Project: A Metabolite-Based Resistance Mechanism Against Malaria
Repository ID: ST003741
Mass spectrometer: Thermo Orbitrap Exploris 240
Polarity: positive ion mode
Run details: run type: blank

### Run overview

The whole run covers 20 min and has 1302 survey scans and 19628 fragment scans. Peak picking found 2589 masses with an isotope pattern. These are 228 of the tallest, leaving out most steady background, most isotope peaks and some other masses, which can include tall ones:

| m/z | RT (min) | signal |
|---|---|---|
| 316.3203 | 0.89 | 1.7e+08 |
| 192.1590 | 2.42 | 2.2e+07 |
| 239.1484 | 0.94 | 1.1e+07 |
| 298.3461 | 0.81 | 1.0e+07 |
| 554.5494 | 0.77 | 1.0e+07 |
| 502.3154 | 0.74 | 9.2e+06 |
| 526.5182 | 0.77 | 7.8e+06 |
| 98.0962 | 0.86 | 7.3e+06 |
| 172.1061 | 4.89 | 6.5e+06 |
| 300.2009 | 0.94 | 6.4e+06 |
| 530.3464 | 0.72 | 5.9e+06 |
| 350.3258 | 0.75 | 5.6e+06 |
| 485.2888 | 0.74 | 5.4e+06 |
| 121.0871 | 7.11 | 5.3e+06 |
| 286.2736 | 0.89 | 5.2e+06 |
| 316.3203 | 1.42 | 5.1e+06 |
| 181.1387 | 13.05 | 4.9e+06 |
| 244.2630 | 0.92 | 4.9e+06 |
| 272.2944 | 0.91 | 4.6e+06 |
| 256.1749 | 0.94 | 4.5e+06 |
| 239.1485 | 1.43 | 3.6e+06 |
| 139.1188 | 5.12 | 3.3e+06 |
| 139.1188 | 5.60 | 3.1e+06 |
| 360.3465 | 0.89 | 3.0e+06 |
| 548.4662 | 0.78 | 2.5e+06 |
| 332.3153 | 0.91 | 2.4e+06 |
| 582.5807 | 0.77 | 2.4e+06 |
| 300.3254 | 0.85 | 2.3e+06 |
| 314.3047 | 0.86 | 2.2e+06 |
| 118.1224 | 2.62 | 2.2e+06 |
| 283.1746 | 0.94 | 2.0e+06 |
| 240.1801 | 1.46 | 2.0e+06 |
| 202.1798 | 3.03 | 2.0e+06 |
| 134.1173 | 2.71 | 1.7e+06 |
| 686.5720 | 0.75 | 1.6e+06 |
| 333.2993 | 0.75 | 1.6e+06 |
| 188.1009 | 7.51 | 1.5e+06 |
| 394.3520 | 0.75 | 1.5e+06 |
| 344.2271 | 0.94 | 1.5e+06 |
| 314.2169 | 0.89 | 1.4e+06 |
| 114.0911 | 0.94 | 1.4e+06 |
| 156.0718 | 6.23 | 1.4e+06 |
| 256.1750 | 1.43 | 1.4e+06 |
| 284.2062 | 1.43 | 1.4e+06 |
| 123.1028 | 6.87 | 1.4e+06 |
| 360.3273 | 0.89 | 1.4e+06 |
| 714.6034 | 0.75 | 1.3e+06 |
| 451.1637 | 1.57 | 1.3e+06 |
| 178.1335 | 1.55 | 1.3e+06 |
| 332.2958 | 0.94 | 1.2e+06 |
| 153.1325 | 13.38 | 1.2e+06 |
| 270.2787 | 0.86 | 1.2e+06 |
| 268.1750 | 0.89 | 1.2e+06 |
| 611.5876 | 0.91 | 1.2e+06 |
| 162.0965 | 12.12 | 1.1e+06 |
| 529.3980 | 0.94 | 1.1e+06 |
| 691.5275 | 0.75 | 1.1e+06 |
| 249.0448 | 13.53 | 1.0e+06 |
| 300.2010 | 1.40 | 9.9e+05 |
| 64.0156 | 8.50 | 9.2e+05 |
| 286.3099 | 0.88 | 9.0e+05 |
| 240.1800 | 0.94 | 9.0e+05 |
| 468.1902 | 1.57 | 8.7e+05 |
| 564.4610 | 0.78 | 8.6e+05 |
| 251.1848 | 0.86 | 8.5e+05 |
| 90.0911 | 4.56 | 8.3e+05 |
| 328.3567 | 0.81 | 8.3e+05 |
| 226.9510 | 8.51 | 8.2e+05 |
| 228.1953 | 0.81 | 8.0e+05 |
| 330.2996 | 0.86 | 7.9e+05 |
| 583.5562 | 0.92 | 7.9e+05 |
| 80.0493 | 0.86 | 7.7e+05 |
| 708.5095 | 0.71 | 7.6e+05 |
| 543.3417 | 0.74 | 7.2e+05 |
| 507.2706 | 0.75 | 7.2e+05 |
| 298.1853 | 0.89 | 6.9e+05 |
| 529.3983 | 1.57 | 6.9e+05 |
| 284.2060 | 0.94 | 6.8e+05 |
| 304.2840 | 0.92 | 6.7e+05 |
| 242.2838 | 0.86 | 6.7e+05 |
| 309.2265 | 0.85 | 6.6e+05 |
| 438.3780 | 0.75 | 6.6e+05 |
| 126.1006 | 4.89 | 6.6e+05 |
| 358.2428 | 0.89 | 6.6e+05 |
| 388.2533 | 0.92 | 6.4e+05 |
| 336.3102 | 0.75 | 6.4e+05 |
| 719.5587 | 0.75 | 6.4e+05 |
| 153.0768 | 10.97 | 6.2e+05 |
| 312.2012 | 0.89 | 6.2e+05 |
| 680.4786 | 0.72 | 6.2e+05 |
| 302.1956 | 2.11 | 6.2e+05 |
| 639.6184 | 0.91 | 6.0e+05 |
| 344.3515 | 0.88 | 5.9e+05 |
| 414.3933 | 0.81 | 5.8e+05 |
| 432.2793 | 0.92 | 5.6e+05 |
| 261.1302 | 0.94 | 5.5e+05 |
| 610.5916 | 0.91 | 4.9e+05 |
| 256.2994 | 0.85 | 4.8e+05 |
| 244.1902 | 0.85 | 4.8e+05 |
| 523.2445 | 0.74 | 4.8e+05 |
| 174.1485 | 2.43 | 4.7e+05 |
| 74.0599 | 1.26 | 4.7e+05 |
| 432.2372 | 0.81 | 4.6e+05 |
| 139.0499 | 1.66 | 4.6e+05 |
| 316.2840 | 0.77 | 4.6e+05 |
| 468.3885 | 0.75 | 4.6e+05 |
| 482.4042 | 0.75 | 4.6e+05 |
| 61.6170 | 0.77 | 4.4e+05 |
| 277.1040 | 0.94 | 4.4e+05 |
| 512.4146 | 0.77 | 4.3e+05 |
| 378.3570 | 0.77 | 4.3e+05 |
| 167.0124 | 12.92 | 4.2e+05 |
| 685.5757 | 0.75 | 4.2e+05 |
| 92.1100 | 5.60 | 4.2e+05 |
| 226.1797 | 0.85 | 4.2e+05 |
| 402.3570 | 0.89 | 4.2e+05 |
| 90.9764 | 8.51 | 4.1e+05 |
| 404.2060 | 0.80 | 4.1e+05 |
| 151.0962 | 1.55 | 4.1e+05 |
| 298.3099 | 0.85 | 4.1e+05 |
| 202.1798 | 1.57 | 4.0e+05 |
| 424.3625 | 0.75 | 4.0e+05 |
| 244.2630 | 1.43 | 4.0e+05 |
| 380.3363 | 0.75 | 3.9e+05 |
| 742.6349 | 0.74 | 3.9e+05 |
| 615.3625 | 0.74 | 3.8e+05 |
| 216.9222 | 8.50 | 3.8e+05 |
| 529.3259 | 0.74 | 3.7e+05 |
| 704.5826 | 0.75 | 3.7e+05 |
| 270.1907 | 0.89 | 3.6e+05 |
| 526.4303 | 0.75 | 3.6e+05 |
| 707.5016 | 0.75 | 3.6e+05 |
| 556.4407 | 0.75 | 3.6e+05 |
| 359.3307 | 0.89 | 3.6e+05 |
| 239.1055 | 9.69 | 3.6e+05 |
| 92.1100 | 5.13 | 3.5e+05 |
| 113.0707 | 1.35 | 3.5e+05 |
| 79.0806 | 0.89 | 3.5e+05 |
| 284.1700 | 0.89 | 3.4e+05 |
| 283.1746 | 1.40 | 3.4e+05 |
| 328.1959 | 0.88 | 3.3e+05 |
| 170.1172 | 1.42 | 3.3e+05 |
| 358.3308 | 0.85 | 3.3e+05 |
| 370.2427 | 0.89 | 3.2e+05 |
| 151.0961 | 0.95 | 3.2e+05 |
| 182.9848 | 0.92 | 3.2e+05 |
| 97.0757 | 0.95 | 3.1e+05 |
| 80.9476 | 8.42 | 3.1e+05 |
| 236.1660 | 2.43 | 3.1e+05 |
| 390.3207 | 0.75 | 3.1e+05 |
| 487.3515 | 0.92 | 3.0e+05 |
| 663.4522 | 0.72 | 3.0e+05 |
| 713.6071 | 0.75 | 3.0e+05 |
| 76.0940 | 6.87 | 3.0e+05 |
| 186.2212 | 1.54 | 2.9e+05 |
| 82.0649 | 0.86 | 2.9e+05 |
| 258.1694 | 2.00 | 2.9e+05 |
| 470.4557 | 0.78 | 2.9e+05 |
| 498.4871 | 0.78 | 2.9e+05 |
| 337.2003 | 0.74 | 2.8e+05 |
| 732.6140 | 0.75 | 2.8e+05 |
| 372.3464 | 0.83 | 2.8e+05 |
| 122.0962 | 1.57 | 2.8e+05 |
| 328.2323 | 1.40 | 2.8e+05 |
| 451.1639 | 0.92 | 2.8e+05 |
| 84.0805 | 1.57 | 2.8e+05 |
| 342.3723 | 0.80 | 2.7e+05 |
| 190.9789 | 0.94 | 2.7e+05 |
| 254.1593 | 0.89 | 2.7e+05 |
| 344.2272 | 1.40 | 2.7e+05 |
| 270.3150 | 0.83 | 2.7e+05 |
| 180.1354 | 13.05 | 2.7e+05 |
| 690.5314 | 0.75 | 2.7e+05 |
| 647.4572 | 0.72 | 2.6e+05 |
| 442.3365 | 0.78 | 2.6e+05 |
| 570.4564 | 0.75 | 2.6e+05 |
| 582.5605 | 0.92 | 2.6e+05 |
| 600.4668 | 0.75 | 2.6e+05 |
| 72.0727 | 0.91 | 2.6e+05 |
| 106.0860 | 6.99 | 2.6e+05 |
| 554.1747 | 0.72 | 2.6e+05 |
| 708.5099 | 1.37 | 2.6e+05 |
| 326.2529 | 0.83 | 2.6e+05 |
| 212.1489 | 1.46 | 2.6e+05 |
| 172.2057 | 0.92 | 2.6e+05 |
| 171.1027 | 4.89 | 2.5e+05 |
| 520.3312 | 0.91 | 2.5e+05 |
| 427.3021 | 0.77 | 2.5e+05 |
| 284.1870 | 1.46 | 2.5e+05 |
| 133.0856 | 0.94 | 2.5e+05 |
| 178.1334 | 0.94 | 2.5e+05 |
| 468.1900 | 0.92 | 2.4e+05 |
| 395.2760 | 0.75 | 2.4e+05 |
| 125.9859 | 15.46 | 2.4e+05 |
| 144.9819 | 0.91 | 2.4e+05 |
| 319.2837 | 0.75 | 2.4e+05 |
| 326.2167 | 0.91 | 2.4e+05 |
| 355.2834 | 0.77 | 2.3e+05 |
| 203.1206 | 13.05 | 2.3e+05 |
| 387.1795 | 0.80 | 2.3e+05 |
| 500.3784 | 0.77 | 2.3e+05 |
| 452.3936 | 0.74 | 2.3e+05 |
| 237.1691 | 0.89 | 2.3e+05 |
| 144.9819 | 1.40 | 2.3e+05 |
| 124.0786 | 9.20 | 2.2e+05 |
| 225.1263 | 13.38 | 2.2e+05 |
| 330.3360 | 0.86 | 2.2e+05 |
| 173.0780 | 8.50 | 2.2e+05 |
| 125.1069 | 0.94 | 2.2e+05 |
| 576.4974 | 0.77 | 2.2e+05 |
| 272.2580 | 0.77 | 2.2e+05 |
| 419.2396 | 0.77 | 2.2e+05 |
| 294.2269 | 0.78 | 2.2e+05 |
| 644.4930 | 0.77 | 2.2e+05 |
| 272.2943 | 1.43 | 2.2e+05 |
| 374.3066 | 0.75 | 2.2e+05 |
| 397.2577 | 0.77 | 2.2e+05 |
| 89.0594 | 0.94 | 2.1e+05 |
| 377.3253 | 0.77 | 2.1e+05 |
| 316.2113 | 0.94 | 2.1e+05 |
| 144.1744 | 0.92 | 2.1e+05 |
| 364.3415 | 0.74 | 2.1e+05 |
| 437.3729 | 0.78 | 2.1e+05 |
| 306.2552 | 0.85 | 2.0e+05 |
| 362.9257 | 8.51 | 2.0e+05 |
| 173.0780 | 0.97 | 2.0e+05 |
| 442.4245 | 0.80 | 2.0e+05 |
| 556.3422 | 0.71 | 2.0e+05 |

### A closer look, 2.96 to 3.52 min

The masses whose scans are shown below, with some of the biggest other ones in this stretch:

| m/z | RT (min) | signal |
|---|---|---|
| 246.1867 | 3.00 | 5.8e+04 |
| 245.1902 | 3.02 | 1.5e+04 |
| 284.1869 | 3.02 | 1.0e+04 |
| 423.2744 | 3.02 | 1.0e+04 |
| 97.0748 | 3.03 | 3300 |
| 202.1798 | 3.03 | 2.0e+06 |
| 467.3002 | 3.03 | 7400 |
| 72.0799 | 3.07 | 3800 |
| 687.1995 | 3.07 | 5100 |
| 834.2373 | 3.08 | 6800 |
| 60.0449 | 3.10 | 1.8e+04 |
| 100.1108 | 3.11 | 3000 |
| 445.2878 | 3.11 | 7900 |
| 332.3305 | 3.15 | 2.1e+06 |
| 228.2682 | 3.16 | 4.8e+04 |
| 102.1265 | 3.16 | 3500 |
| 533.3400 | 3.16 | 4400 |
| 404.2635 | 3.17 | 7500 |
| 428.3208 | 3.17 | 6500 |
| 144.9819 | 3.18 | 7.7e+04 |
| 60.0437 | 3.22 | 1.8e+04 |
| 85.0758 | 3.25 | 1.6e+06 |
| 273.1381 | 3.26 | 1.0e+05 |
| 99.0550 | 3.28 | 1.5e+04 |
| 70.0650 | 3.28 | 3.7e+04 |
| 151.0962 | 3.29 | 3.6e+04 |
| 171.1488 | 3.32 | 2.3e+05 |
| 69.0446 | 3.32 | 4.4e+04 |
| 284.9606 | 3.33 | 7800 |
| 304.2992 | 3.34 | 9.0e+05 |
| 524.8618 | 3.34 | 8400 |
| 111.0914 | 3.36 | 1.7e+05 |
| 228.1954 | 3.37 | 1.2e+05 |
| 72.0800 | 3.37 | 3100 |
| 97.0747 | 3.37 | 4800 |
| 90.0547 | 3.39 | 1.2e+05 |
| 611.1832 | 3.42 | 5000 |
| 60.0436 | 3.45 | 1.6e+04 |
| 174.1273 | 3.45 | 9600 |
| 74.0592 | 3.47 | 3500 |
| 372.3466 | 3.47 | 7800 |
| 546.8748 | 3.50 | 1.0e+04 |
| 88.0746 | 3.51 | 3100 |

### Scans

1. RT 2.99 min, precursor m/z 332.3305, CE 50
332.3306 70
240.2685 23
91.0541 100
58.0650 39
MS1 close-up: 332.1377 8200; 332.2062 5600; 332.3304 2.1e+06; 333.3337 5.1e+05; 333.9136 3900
[M]+ of C23H42N: Benzyl-dimethyl-tetradecylammonium, CCCCCCCCCCCCCC[N+](C)(C)Cc1ccccc1, or an isomer much like it. (p = 0.97). Likely class: Benzene and substituted derivatives.
Peak assignments:
332.3306 = C23H42N+ (precursor)
240.2685 = C16H34N+ (C7H8 lost)
91.0541 = C7H7+
58.0650 = C3H8N+

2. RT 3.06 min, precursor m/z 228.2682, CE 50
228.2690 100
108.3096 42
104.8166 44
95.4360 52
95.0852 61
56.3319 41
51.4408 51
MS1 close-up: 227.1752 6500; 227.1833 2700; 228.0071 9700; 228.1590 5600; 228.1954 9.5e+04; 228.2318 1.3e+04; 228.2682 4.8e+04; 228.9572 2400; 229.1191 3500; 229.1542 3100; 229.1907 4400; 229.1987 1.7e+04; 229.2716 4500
The ion is C15H34N+. A better scan would help confirm this. Much of the strong signal is not assigned to this ion. The spectrum may be mixed.

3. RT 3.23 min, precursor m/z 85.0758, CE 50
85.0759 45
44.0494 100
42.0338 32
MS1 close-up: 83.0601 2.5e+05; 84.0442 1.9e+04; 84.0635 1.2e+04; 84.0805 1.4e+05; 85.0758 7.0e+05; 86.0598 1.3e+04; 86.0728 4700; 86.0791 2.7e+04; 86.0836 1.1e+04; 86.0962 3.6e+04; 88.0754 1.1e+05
The ion is C4H9N2+. (p = 0.98).
Peak assignments:
85.0759 = C4H9N2+ (precursor)
44.0494 = C2H6N+ (C2H3N lost)
42.0338 = C2H4N+ (C2H5N lost)

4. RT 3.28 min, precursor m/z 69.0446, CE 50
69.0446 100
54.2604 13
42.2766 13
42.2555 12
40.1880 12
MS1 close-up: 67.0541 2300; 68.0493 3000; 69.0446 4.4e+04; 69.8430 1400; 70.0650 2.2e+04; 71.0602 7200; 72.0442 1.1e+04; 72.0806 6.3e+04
The ion is C3H5N2+. May be an in-source fragment.

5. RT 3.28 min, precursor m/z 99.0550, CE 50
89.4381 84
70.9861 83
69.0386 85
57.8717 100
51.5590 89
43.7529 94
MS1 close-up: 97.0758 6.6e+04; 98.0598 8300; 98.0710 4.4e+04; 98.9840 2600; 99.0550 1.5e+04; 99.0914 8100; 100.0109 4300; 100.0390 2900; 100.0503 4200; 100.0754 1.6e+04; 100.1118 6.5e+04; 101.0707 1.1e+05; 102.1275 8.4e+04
Best ion formula, uncertain: C4H7N2O+. This ion alone may not settle the call. Much of the strong signal is not assigned to this ion. The spectrum may be mixed.

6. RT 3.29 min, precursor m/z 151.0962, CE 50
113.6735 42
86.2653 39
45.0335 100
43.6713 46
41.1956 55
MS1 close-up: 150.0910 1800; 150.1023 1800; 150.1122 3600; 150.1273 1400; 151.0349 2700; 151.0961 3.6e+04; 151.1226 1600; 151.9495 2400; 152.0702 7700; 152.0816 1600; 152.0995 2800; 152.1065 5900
The ion is C6H15O4+. A better scan would help confirm this. Much of the strong signal is not assigned to this ion.

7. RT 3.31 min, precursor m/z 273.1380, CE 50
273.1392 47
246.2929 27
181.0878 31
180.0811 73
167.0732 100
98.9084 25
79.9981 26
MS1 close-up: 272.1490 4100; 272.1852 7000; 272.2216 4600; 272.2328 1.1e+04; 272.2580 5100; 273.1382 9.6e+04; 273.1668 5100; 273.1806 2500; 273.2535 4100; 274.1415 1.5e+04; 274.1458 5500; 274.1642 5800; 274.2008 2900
The ion is C19H17N2+. (p = 0.95).
Peak assignments:
273.1392 = C19H17N2+ (precursor)
181.0878 = C13H11N+•
180.0811 = C13H10N+ (C6H7N lost)
167.0732 = C12H9N+•

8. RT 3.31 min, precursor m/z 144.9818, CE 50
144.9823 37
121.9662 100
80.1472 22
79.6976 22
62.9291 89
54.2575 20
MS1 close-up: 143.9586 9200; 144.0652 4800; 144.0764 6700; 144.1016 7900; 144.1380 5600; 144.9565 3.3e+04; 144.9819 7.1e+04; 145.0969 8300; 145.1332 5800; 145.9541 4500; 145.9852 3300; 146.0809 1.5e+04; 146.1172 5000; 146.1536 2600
Reads as inorganic or metal-containing ion. (p = 0.80)

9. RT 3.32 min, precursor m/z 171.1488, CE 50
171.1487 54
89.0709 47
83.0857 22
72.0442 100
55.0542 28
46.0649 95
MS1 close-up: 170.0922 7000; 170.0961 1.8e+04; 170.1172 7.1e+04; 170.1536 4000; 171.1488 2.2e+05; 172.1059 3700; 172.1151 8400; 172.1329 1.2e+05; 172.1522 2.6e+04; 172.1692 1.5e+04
Best structure, with high confidence: 3-Cyclohexyl-1,1-dimethylurea, CN(C)C(=O)NC1CCCCC1 (C9H18N2O, [M+H]+). (p = 0.92). Likely class: Organic carbonic acids and derivatives.
Chance of each structure for C9H18N2O [M+H]+:
0.92 3-Cyclohexyl-1,1-dimethylurea, CN(C)C(=O)NC1CCCCC1
0.08 none of these
Peak assignments:
171.1487 = C9H19N2O+ (precursor)
89.0709 = C3H9N2O+ (C6H10 lost)
83.0857 = C6H11+ (C3H8N2O lost)
72.0442 = C3H6NO+ (C6H13N lost)
55.0542 = C4H7+
46.0649 = C2H8N+

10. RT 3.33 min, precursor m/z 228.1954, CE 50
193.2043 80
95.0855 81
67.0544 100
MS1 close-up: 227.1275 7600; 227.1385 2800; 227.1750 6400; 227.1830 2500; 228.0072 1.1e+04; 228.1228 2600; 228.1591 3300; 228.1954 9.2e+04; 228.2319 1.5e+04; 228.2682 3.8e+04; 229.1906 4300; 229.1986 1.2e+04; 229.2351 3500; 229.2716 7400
The ion is C13H26NO2+. (p = 0.98).
Peak assignments:
95.0855 = C7H11+
67.0544 = C5H7+

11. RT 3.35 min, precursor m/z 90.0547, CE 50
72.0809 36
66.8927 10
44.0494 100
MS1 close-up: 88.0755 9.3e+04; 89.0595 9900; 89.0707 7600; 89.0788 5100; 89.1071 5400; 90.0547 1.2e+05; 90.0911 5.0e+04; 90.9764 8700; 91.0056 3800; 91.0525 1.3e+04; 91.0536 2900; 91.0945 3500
The ion is C3H8NO2+. (p = 1.00).
Chance of each structure for C3H7NO2 [M+H]+:
0.09 beta-Alanine, NCCC(=O)O
0.04 Sarcosine, CNCC(=O)O
0.03 Alanine, CC(N)C(=O)O
0.84 none of these
Peak assignments:
44.0494 = C2H6N+ (CH2O2 lost)

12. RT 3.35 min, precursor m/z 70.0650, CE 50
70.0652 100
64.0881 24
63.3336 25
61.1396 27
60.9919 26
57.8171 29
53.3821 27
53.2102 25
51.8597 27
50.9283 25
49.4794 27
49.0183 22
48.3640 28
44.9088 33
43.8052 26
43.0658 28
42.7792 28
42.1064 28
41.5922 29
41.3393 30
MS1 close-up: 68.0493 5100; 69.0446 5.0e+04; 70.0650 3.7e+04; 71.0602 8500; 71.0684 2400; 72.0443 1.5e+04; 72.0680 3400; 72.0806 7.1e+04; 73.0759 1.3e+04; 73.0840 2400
Best ion formula, uncertain: C4H8N+. May be an in-source fragment. Much of the strong signal is not assigned to this ion.

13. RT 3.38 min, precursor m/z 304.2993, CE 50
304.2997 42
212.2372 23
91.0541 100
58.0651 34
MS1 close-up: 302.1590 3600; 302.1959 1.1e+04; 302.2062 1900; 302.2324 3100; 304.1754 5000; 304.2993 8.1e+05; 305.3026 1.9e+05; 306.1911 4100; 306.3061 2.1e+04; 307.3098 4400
The ion is C21H38N+. (p = 1.00). Likely class: Benzene and substituted derivatives.
Peak assignments:
304.2997 = C21H38N+ (precursor)
212.2372 = C14H30N+ (C7H8 lost)
91.0541 = C7H7+
58.0651 = C3H8N+

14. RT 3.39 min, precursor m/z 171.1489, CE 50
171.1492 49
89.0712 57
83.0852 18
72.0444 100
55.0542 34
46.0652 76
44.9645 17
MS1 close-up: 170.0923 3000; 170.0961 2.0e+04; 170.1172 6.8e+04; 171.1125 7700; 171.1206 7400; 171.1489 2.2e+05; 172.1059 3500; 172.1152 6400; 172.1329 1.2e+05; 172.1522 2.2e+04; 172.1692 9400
Best structure, with high confidence: 3-Cyclohexyl-1,1-dimethylurea, CN(C)C(=O)NC1CCCCC1 (C9H18N2O, [M+H]+). (p = 0.92). Likely class: Organic carbonic acids and derivatives.
Chance of each structure for C9H18N2O [M+H]+:
0.92 3-Cyclohexyl-1,1-dimethylurea, CN(C)C(=O)NC1CCCCC1
0.08 none of these
Peak assignments:
171.1492 = C9H19N2O+ (precursor)
89.0712 = C3H9N2O+ (C6H10 lost)
83.0852 = C6H11+ (C3H8N2O lost)
72.0444 = C3H6NO+ (C6H13N lost)
55.0542 = C4H7+
46.0652 = C2H8N+

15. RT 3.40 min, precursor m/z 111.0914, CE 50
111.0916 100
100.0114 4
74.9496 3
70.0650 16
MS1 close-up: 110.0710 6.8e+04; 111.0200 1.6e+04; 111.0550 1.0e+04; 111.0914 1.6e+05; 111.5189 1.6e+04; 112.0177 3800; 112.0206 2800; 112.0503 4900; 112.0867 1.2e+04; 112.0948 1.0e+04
The ion is C6H11N2+. (p = 0.98).
Peak assignments:
111.0916 = C6H11N2+ (precursor)
70.0650 = C4H8N+ (C2H3N lost)

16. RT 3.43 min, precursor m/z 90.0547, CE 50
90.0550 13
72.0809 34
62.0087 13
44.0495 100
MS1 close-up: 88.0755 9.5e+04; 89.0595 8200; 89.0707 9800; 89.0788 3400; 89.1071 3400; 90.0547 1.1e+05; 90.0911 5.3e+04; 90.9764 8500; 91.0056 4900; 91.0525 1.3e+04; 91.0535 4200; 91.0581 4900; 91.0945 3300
The ion is C3H8NO2+. (p = 1.00).
Chance of each structure for C3H7NO2 [M+H]+:
0.09 Alanine, CC(N)C(=O)O
0.03 Sarcosine, CNCC(=O)O
0.88 none of these
Peak assignments:
90.0550 = C3H8NO2+ (precursor)
44.0495 = C2H6N+ (CH2O2 lost)

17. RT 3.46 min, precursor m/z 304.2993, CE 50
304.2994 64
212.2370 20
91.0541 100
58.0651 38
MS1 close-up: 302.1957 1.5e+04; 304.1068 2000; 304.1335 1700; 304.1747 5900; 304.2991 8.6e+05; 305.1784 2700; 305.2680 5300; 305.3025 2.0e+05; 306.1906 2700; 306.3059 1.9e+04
[M]+ of C21H38N: Benzododecinium, CCCCCCCCCCCC[N+](C)(C)Cc1ccccc1, or an isomer much like it. (p = 0.97). Likely class: Benzene and substituted derivatives.
Peak assignments:
304.2994 = C21H38N+ (precursor)
212.2370 = C14H30N+ (C7H8 lost)
91.0541 = C7H7+
58.0651 = C3H8N+

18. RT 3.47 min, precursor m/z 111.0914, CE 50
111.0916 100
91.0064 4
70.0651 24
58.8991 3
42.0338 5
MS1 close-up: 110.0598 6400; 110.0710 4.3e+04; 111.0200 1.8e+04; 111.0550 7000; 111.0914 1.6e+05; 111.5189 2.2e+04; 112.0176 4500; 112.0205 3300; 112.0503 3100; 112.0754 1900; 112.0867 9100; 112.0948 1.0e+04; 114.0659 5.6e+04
The ion is C6H11N2+. (p = 0.98).
Peak assignments:
111.0916 = C6H11N2+ (precursor)
70.0651 = C4H8N+ (C2H3N lost)
42.0338 = C2H4N+ (C4H7N lost)

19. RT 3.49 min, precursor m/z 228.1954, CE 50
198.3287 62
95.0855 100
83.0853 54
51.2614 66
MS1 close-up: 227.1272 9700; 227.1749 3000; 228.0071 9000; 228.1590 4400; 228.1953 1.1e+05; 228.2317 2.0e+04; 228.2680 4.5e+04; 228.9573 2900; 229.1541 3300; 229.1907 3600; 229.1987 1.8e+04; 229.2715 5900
The ion is C13H26NO2+. (p = 0.99).
Peak assignments:
95.0855 = C7H11+
83.0853 = C6H11+

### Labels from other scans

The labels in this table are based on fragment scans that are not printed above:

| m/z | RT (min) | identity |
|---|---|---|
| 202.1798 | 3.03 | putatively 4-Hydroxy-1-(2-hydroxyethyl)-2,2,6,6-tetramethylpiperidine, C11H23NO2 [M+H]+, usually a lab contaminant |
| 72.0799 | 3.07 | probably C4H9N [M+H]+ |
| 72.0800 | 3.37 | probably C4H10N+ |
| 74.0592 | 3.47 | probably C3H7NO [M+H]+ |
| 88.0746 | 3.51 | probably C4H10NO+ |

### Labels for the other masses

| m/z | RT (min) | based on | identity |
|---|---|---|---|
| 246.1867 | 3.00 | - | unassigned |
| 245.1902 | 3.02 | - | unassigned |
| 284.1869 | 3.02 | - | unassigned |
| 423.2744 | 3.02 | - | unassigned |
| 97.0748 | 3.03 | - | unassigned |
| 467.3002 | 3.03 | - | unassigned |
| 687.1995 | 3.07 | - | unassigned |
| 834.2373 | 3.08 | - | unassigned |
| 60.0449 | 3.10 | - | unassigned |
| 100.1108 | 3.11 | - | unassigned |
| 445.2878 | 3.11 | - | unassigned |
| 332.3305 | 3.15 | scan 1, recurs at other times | Benzyl-dimethyl-tetradecylammonium or an isomer, C23H42N [M]+, usually a lab contaminant (perhaps background, or a peak's tail) |
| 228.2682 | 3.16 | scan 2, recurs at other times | probably C15H34N+ (the spectrum may be mixed) (perhaps background, or a peak's tail) |
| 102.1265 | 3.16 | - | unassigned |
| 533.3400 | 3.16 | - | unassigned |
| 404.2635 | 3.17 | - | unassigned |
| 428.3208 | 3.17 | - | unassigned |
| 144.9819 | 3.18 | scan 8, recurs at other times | probably an inorganic or metal-containing ion (perhaps background, or a peak's tail) |
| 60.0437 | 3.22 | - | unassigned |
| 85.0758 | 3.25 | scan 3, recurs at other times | C4H9N2+ (perhaps background, or a peak's tail) |
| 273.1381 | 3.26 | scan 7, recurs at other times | C19H17N2+ (perhaps background, or a peak's tail) |
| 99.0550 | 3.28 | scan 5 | tentatively C4H7N2O+ (the spectrum may be mixed) |
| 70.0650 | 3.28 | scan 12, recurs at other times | tentatively C4H8N+ (the spectrum may be mixed) (perhaps background, or a peak's tail) |
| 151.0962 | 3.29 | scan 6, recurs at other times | probably C6H15O4+ (the spectrum may be mixed) (perhaps background, or a peak's tail) |
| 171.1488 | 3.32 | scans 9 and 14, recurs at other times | 3-Cyclohexyl-1,1-dimethylurea, C9H18N2O [M+H]+ (perhaps background, or a peak's tail) |
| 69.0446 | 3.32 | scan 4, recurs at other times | probably C3H5N2+ (perhaps background, or a peak's tail) |
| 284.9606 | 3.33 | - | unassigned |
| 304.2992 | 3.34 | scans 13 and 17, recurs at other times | Benzododecinium or an isomer, C21H38N [M]+, usually a lab contaminant (perhaps background, or a peak's tail) |
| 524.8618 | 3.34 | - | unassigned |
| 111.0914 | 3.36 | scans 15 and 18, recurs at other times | C6H11N2+ (perhaps background, or a peak's tail) |
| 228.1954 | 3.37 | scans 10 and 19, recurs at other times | C13H26NO2+ (perhaps background, or a peak's tail) |
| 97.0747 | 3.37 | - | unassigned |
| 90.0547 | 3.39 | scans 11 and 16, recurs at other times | C3H8NO2+ (perhaps background, or a peak's tail) |
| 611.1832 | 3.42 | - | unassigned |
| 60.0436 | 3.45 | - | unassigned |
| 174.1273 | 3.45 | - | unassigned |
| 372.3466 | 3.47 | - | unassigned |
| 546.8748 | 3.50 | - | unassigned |